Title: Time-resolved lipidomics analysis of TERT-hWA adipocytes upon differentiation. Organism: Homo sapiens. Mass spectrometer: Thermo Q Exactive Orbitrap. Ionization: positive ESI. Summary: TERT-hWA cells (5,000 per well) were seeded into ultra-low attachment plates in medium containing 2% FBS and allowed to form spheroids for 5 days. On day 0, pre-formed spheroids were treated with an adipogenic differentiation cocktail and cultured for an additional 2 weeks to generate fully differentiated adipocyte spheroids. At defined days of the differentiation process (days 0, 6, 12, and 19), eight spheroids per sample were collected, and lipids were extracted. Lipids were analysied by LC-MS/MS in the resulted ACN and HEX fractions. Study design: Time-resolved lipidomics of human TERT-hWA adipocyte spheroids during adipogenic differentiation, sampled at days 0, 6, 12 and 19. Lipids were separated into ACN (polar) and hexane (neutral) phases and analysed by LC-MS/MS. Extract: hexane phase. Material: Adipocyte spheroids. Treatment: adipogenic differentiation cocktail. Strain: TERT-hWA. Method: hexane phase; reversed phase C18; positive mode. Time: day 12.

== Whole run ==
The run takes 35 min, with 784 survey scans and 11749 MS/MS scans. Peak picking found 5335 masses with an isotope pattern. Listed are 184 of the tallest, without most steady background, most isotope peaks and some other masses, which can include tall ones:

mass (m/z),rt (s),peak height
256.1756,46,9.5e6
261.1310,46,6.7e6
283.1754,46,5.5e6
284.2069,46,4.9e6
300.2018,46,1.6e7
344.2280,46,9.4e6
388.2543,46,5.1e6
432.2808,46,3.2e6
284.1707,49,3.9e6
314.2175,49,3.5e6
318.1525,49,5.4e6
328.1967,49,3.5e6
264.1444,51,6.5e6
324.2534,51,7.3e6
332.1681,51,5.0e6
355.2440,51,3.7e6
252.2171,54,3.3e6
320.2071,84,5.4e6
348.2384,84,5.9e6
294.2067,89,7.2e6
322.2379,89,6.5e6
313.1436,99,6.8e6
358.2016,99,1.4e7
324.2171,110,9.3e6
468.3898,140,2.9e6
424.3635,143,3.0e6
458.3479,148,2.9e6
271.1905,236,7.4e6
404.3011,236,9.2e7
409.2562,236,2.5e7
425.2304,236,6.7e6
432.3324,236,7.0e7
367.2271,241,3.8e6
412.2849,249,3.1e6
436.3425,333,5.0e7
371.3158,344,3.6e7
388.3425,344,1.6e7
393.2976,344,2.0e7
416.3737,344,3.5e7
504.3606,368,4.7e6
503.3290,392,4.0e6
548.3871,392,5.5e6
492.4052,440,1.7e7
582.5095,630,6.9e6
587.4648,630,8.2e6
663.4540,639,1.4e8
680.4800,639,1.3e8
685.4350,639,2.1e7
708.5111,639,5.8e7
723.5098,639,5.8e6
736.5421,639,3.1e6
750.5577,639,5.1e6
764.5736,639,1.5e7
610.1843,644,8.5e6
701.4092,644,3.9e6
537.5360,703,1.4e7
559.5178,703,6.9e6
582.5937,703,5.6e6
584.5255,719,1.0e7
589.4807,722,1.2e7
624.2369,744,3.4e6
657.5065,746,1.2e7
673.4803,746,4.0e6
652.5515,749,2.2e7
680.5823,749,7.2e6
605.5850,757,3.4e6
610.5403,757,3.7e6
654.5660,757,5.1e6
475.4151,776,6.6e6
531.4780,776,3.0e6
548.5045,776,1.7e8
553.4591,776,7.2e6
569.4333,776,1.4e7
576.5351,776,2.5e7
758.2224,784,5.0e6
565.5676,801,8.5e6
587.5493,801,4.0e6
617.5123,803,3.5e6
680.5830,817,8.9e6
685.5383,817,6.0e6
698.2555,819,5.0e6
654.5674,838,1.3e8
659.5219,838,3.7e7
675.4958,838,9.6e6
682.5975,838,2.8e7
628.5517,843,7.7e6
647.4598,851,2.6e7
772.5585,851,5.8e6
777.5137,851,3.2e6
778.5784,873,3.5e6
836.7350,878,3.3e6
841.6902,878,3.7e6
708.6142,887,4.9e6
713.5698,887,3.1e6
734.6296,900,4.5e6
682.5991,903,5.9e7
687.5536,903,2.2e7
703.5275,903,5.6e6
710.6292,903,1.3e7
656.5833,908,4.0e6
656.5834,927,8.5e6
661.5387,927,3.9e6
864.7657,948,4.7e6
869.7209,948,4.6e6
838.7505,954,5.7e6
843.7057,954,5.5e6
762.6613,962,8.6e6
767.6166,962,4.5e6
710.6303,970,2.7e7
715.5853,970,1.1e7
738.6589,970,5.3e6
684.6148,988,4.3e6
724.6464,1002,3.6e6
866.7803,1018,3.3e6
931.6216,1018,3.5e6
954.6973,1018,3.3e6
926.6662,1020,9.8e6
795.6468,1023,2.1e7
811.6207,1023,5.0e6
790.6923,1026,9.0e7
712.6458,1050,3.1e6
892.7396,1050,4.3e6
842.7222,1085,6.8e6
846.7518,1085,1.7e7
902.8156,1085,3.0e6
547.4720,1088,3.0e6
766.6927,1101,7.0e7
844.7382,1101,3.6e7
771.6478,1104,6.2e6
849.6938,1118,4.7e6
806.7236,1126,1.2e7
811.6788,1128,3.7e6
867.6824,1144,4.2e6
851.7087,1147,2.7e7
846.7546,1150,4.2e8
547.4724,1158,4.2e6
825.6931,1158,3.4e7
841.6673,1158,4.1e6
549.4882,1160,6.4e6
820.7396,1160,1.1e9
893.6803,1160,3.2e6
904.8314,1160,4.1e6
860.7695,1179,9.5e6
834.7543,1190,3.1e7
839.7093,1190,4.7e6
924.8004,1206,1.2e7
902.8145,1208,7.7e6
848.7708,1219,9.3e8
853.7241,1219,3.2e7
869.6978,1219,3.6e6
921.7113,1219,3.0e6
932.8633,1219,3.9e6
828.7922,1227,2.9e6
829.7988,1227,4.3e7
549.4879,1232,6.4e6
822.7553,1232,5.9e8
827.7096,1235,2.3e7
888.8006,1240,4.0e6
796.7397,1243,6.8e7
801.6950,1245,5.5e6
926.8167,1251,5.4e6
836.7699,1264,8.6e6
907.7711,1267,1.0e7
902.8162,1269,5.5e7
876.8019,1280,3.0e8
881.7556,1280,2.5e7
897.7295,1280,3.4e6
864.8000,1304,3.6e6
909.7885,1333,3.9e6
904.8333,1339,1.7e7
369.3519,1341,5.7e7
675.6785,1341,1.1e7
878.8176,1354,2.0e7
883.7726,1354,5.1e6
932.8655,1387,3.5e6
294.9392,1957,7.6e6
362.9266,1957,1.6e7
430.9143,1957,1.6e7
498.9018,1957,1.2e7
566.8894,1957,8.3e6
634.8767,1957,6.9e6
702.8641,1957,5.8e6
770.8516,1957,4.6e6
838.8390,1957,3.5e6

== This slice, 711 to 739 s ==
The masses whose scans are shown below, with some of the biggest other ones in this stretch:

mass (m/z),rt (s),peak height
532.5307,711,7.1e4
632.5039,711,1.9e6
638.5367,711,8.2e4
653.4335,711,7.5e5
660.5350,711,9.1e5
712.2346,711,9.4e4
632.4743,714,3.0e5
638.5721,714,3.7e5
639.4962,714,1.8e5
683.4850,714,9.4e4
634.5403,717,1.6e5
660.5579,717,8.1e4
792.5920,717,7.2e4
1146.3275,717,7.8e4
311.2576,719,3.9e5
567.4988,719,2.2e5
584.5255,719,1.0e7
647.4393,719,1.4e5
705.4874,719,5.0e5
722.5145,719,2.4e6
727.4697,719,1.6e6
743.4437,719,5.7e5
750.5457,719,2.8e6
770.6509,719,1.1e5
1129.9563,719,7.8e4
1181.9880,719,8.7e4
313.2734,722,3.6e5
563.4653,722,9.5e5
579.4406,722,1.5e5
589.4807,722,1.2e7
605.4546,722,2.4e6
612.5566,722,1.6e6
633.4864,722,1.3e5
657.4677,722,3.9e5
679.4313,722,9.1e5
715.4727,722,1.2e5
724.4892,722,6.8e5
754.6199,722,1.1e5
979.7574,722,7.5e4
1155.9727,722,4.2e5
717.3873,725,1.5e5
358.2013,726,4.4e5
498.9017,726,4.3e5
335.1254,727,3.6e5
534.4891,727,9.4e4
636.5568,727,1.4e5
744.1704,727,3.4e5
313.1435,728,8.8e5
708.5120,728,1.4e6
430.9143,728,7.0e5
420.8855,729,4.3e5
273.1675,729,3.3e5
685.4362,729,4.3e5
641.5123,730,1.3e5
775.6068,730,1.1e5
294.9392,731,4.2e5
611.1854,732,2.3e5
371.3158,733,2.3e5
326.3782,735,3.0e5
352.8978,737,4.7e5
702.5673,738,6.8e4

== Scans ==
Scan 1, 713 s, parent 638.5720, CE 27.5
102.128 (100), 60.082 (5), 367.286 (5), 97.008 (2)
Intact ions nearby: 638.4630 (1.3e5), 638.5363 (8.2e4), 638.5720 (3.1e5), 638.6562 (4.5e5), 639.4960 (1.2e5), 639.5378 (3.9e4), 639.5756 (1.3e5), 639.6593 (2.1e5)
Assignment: By mass alone: 102.128 C6H16N+, 60.082 C3H10N+. Ranked ion formulas (unconfirmed): C39H76NO5+, score 0.95. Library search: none. The spectrum may be mixed.

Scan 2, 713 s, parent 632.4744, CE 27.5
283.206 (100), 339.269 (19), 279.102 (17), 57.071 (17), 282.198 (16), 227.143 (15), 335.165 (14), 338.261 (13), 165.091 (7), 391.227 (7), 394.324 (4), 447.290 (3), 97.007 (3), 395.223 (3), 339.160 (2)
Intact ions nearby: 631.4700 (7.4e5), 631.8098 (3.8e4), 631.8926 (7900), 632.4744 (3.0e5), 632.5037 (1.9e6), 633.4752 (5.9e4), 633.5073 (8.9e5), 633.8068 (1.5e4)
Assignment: Ranked ion formulas (unconfirmed): C34H66NO9+, score 0.72. If C34H66NO9+: fragment formulas: 339.269 C24H35O+, 283.206 C20H27O+, 227.143 C16H19O+, 165.091 C10H13O2+, 57.071 C4H9+. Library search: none. The spectrum may be mixed.

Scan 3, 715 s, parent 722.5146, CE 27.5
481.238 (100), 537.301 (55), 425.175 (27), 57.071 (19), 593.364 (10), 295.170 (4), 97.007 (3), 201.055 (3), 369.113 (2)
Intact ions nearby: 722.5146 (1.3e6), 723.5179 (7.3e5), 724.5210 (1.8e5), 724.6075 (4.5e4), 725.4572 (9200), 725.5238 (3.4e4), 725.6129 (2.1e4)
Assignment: Ranked ion formulas (unconfirmed): C48H68NO4+, score 0.57. If C48H68NO4+: assigned product ions: 593.364 C40H49O4+, 537.301 C36H41O4+, 481.238 C32H33O4+, 425.175 C28H25O4+, 295.170 C20H23O2+, 57.071 C4H9+. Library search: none.

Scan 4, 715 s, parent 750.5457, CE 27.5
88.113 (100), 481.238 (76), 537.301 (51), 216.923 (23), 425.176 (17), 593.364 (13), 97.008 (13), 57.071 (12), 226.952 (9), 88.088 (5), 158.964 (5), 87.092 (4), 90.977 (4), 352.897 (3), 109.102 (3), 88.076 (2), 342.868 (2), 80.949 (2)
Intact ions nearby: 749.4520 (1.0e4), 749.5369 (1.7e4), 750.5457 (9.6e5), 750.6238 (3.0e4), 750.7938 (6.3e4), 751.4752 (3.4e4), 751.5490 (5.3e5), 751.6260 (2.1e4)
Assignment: By mass alone: 88.113 C5H14N+, 88.088 C3H10N3+, 57.071 C4H9+. No formula scored well. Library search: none.

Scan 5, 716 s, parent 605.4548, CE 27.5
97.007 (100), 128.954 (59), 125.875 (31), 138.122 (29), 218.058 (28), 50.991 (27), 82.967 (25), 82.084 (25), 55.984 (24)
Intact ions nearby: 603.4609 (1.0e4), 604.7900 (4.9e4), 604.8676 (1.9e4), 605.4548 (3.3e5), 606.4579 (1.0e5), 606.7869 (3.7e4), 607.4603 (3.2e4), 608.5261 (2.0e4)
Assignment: The ion is C35H66KO5+. This ion alone may not settle the call. Much of the strong signal is not assigned to this ion.

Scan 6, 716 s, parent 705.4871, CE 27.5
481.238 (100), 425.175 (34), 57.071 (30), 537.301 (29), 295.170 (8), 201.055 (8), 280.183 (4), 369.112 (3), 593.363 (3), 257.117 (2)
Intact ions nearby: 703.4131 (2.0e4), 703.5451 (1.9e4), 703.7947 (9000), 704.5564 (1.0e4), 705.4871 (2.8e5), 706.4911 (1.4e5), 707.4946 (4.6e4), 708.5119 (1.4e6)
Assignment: By mass alone: 57.071 C4H9+. Ranked ion formulas (unconfirmed): C48H65O4+, score 0.30. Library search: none.

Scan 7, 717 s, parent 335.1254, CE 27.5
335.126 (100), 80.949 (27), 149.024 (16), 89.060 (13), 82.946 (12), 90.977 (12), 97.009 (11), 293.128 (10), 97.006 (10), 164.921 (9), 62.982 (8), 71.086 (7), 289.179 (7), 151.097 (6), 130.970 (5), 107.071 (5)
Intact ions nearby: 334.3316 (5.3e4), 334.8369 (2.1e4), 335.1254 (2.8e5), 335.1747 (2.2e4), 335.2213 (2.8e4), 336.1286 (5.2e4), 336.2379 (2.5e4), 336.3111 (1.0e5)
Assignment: The ion is C19H20NaO4+. This ion alone may not settle the call.

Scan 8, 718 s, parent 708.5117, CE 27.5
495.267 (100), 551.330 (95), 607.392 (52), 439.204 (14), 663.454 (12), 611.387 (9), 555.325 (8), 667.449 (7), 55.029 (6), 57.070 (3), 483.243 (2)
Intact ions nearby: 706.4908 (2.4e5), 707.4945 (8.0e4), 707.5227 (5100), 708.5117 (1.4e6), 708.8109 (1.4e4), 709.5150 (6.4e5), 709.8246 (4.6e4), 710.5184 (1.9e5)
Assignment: By mass alone: 55.029 C2H3N2+. Ranked ion formulas (unconfirmed): C46H66N3O3+, score 0.10. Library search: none.

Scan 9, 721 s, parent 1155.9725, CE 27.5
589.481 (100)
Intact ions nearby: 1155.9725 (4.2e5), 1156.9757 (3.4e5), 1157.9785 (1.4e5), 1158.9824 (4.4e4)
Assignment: Comes out with scan 5, and the two masses fit one molecule, C35H66O5, as [M+K]+ there and [2M+Na]+ here. So this ion is probably C70H132NaO10+.

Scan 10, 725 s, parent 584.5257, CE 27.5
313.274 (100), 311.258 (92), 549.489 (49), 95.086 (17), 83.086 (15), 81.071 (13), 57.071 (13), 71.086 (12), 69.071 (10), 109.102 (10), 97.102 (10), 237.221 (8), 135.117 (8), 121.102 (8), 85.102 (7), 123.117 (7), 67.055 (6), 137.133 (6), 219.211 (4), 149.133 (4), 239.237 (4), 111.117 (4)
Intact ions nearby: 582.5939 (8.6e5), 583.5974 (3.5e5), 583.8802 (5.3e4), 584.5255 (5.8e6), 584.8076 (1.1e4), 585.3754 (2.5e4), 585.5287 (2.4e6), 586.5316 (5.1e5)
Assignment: Elutes with scan 5, and the two masses fit one molecule, C35H66O5, as [M+K]+ there and [M+NH4]+ here. Fragments are those of a diacylglycerol. Mass fits DG 16:0_16:1, C35H66O5, as [M+NH4]+.
Peaks:
  549.489 C35H65O4+ loss of H2O + NH3
  313.274 C19H37O3+
  311.258 C19H35O3+
  239.237 C16H31O+
  219.211 C16H27+
  149.133 C11H17+
  137.133 C10H17+
  135.117 C10H15+
  123.117 C9H15+
  121.102 C9H13+
  109.102 C8H13+
  97.102 C7H13+
  95.086 C7H11+
  85.102 C6H13+
  83.086 C6H11+
  81.071 C6H9+
  71.086 C5H11+
  69.071 C5H9+
  67.055 C5H7+
  57.071 C4H9+

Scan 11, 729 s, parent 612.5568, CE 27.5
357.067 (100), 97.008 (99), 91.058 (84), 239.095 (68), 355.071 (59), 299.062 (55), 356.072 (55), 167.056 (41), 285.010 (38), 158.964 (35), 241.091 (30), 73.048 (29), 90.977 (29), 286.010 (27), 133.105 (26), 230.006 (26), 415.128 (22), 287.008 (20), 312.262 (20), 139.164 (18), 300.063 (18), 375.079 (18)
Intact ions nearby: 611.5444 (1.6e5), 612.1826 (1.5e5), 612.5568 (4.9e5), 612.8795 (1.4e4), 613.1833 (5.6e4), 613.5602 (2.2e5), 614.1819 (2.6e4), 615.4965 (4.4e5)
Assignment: The ion is C37H74NO5+. This scan alone may not settle the call. Much of the strong signal is not assigned to this ion.

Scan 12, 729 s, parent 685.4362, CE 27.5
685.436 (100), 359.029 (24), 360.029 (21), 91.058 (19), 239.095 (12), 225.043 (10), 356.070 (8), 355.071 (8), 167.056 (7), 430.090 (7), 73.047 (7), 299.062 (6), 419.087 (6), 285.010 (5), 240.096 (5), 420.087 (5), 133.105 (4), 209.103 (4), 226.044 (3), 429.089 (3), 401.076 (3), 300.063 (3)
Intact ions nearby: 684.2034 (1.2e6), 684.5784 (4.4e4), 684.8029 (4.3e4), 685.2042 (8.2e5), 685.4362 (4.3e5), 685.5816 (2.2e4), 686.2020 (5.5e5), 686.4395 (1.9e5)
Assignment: The ion is C42H63NaO4P+. This ion alone may not settle the call. The spectrum may be mixed.

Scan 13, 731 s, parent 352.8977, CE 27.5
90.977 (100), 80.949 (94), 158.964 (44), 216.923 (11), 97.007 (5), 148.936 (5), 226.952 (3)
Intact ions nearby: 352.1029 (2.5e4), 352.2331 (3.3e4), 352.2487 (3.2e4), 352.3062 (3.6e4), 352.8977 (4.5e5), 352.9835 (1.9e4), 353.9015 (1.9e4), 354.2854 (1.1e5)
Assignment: Likely inorganic or metal-containing ion. (p = 0.80)

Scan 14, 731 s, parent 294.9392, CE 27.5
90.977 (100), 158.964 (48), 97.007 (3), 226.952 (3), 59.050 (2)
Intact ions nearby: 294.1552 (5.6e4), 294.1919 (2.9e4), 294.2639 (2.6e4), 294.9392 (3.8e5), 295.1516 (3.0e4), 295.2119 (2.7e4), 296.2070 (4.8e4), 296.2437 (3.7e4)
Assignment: Likely salt cluster ion. (p = 0.80)

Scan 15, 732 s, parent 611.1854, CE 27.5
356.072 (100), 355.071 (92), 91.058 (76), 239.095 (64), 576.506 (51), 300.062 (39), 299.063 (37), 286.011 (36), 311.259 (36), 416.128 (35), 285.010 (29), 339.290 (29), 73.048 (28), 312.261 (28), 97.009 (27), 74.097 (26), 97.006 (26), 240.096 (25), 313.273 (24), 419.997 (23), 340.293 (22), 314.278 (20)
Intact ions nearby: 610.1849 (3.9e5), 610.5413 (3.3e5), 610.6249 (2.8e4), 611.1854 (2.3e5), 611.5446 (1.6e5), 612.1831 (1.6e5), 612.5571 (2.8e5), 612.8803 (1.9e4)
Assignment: By mass alone: 74.097 C4H12N+. No formula scored well. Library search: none.

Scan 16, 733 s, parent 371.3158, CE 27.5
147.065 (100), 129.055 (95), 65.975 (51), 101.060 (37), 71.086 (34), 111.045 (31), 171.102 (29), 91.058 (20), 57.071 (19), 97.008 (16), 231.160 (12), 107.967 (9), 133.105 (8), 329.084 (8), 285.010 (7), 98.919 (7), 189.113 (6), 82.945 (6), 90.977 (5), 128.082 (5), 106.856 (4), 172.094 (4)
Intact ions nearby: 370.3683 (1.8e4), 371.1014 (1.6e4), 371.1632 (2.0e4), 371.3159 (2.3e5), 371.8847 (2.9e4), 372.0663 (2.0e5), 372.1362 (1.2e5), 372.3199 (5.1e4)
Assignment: [M+H]+ of C22H42O4; best candidate, uncertain: Di(2-ethylhexyl) adipate, CCCCC(CC)COC(=O)CCCCC(=O)OCC(CC)CCCC. (p = 0.65). Class: Fatty Acyls.
Peaks:
  231.160 C12H23O4+
  189.113 C9H17O4+
  171.102 C9H15O3+
  147.065 C6H11O4+
  129.055 C6H9O3+
  111.045 C6H7O2+
  101.060 C5H9O2+
  71.086 C5H11+
  57.071 C4H9+
Chance of each structure for C22H42O4 [M+H]+:
  Di(2-ethylhexyl) adipate, CCCCC(CC)COC(=O)CCCCC(=O)OCC(CC)CCCC (65%)
  Dioctyl adipate, CCCCCCCCOC(=O)CCCCC(=O)OCCCCCCCC (8%)
  other (27%)

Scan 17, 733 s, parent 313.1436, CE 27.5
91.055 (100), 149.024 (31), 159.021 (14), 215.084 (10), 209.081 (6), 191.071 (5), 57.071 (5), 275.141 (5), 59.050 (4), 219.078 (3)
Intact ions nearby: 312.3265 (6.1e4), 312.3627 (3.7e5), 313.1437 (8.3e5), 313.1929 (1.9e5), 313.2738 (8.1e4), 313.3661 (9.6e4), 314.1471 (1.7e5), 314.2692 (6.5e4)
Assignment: [M+H]+ of C19H20O4; probably Benzyl butyl phthalate, CCCCOC(=O)c1ccccc1C(=O)OCc1ccccc1 or a near isomer. (p = 0.83). Class: Benzene and substituted derivatives.
Peaks:
  209.081 C11H13O4+
  191.071 C11H11O3+
  149.024 C8H5O3+
  91.055 C7H7+
  57.071 C4H9+

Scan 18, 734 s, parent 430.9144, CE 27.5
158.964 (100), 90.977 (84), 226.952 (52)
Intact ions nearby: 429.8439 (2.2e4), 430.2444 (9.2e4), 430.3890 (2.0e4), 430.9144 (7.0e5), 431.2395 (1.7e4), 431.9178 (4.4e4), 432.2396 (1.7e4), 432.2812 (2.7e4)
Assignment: Likely salt cluster ion. (p = 0.84)

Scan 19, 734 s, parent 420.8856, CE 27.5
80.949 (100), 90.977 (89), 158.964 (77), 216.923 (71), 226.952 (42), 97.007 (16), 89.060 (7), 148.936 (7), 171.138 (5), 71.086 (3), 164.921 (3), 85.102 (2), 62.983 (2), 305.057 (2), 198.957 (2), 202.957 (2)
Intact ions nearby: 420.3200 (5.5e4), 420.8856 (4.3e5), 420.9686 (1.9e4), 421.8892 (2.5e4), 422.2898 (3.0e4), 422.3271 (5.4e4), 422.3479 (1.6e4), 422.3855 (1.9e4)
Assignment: Likely inorganic or metal-containing ion. (p = 0.80)

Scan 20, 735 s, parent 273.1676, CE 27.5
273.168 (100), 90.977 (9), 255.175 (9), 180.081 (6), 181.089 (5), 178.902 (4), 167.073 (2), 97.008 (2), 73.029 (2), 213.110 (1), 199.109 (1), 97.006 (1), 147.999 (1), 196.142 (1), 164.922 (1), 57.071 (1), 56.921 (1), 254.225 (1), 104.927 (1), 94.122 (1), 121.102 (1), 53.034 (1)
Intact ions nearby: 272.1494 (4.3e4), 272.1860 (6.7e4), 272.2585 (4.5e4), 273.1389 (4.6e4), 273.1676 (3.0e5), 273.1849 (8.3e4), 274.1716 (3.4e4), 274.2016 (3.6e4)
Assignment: The ion is C12H26NaO5+. This ion alone may not settle the call.

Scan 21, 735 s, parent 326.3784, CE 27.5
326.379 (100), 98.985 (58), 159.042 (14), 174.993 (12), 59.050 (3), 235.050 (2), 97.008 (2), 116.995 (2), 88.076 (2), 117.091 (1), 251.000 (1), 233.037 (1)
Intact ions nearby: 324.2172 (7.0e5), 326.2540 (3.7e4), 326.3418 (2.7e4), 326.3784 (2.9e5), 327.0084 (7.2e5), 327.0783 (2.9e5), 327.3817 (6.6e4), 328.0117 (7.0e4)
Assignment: Ion formula probably C22H48N+.

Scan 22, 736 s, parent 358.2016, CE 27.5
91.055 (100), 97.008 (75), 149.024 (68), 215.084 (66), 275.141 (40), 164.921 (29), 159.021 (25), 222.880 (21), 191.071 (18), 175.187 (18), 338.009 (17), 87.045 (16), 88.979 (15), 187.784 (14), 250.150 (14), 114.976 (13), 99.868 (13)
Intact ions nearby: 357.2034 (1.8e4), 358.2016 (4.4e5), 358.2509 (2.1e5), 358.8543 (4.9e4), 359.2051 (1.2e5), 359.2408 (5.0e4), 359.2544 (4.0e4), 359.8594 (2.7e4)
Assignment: Ion formula probably C21H28NO4+. This scan alone may not settle the call. Much of the strong signal is not assigned to this ion.

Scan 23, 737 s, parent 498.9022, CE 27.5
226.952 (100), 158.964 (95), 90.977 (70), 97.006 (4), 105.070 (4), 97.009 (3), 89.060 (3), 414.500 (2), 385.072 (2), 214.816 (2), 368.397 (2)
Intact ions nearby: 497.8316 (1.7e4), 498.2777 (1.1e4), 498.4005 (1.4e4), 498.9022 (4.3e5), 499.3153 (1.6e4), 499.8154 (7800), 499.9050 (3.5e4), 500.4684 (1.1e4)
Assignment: Likely salt cluster ion. (p = 0.96)

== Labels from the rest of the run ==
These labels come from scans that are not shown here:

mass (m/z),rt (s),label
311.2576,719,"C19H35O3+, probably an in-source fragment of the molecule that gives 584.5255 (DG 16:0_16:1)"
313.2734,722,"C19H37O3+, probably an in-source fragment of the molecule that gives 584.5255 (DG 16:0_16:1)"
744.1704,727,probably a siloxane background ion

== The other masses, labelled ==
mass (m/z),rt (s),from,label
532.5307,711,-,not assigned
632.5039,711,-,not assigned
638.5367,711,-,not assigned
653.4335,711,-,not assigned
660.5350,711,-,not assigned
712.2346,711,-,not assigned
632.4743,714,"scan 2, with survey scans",probably an isotope peak of 631.4702
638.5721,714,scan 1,not assigned
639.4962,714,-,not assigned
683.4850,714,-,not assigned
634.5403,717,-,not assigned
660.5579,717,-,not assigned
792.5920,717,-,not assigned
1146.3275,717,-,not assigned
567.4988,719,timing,probably [M+H]+ of the molecule that gives 584.5255 (DG 16:0_16:1)
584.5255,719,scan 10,"DG 16:0_16:1, C35H66O5 [M+NH4]+"
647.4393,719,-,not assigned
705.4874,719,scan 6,not assigned
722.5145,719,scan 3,not assigned
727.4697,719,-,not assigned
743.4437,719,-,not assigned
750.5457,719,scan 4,not assigned
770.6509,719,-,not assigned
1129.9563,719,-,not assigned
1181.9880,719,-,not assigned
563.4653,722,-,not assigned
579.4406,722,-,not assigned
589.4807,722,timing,probably [M+Na]+ of the molecule that gives 584.5255 (DG 16:0_16:1)
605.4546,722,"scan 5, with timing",probably [M+K]+ of the molecule that gives 584.5255 (DG 16:0_16:1)
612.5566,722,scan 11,probably C37H74NO5+ (the spectrum may be mixed)
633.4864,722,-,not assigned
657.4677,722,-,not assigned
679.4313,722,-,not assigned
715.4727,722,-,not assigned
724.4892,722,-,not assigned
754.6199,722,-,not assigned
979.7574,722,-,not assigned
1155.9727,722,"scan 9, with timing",probably [2M+Na]+ of the molecule that gives 584.5255 (DG 16:0_16:1)
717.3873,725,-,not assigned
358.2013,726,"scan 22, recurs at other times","tentatively C21H28NO4+ (the spectrum may be mixed) (perhaps background, or a peak's tail)"
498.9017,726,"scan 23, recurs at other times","probably a salt cluster ion (perhaps background, or a peak's tail)"
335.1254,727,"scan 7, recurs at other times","probably C19H20NaO4+ (perhaps background, or a peak's tail)"
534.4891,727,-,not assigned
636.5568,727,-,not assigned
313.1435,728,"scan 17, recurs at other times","likely Benzyl butyl phthalate or an isomer, C19H20O4 [M+H]+, usually a lab contaminant (perhaps background, or a peak's tail)"
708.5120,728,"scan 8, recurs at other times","not assigned (perhaps background, or a peak's tail)"
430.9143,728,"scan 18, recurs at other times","probably a salt cluster ion (perhaps background, or a peak's tail)"
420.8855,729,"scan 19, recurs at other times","probably an inorganic or metal-containing ion (perhaps background, or a peak's tail)"
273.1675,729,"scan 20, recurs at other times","probably C12H26NaO5+ (perhaps background, or a peak's tail)"
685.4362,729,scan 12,probably C42H63NaO4P+ (the spectrum may be mixed)
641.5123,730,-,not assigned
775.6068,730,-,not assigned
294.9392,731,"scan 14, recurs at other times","probably a salt cluster ion (perhaps background, or a peak's tail)"
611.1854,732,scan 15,not assigned
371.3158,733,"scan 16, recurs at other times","tentatively Di(2-ethylhexyl) adipate, C22H42O4 [M+H]+, usually a lab contaminant (perhaps background, or a peak's tail)"
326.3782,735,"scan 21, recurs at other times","tentatively C22H48N+ (perhaps background, or a peak's tail)"
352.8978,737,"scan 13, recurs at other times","probably an inorganic or metal-containing ion (perhaps background, or a peak's tail)"
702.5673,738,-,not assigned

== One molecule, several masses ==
- At 719 s, 7 masses probably come from one molecule, DG 16:0_16:1 (C35H66O5): 584.5255 [M+NH4]+, 567.4988 [M+H]+, 589.4807 [M+Na]+, 605.4546 [M+K]+, 1155.9727 [2M+Na]+, 311.2576 fragment and 313.2734 fragment.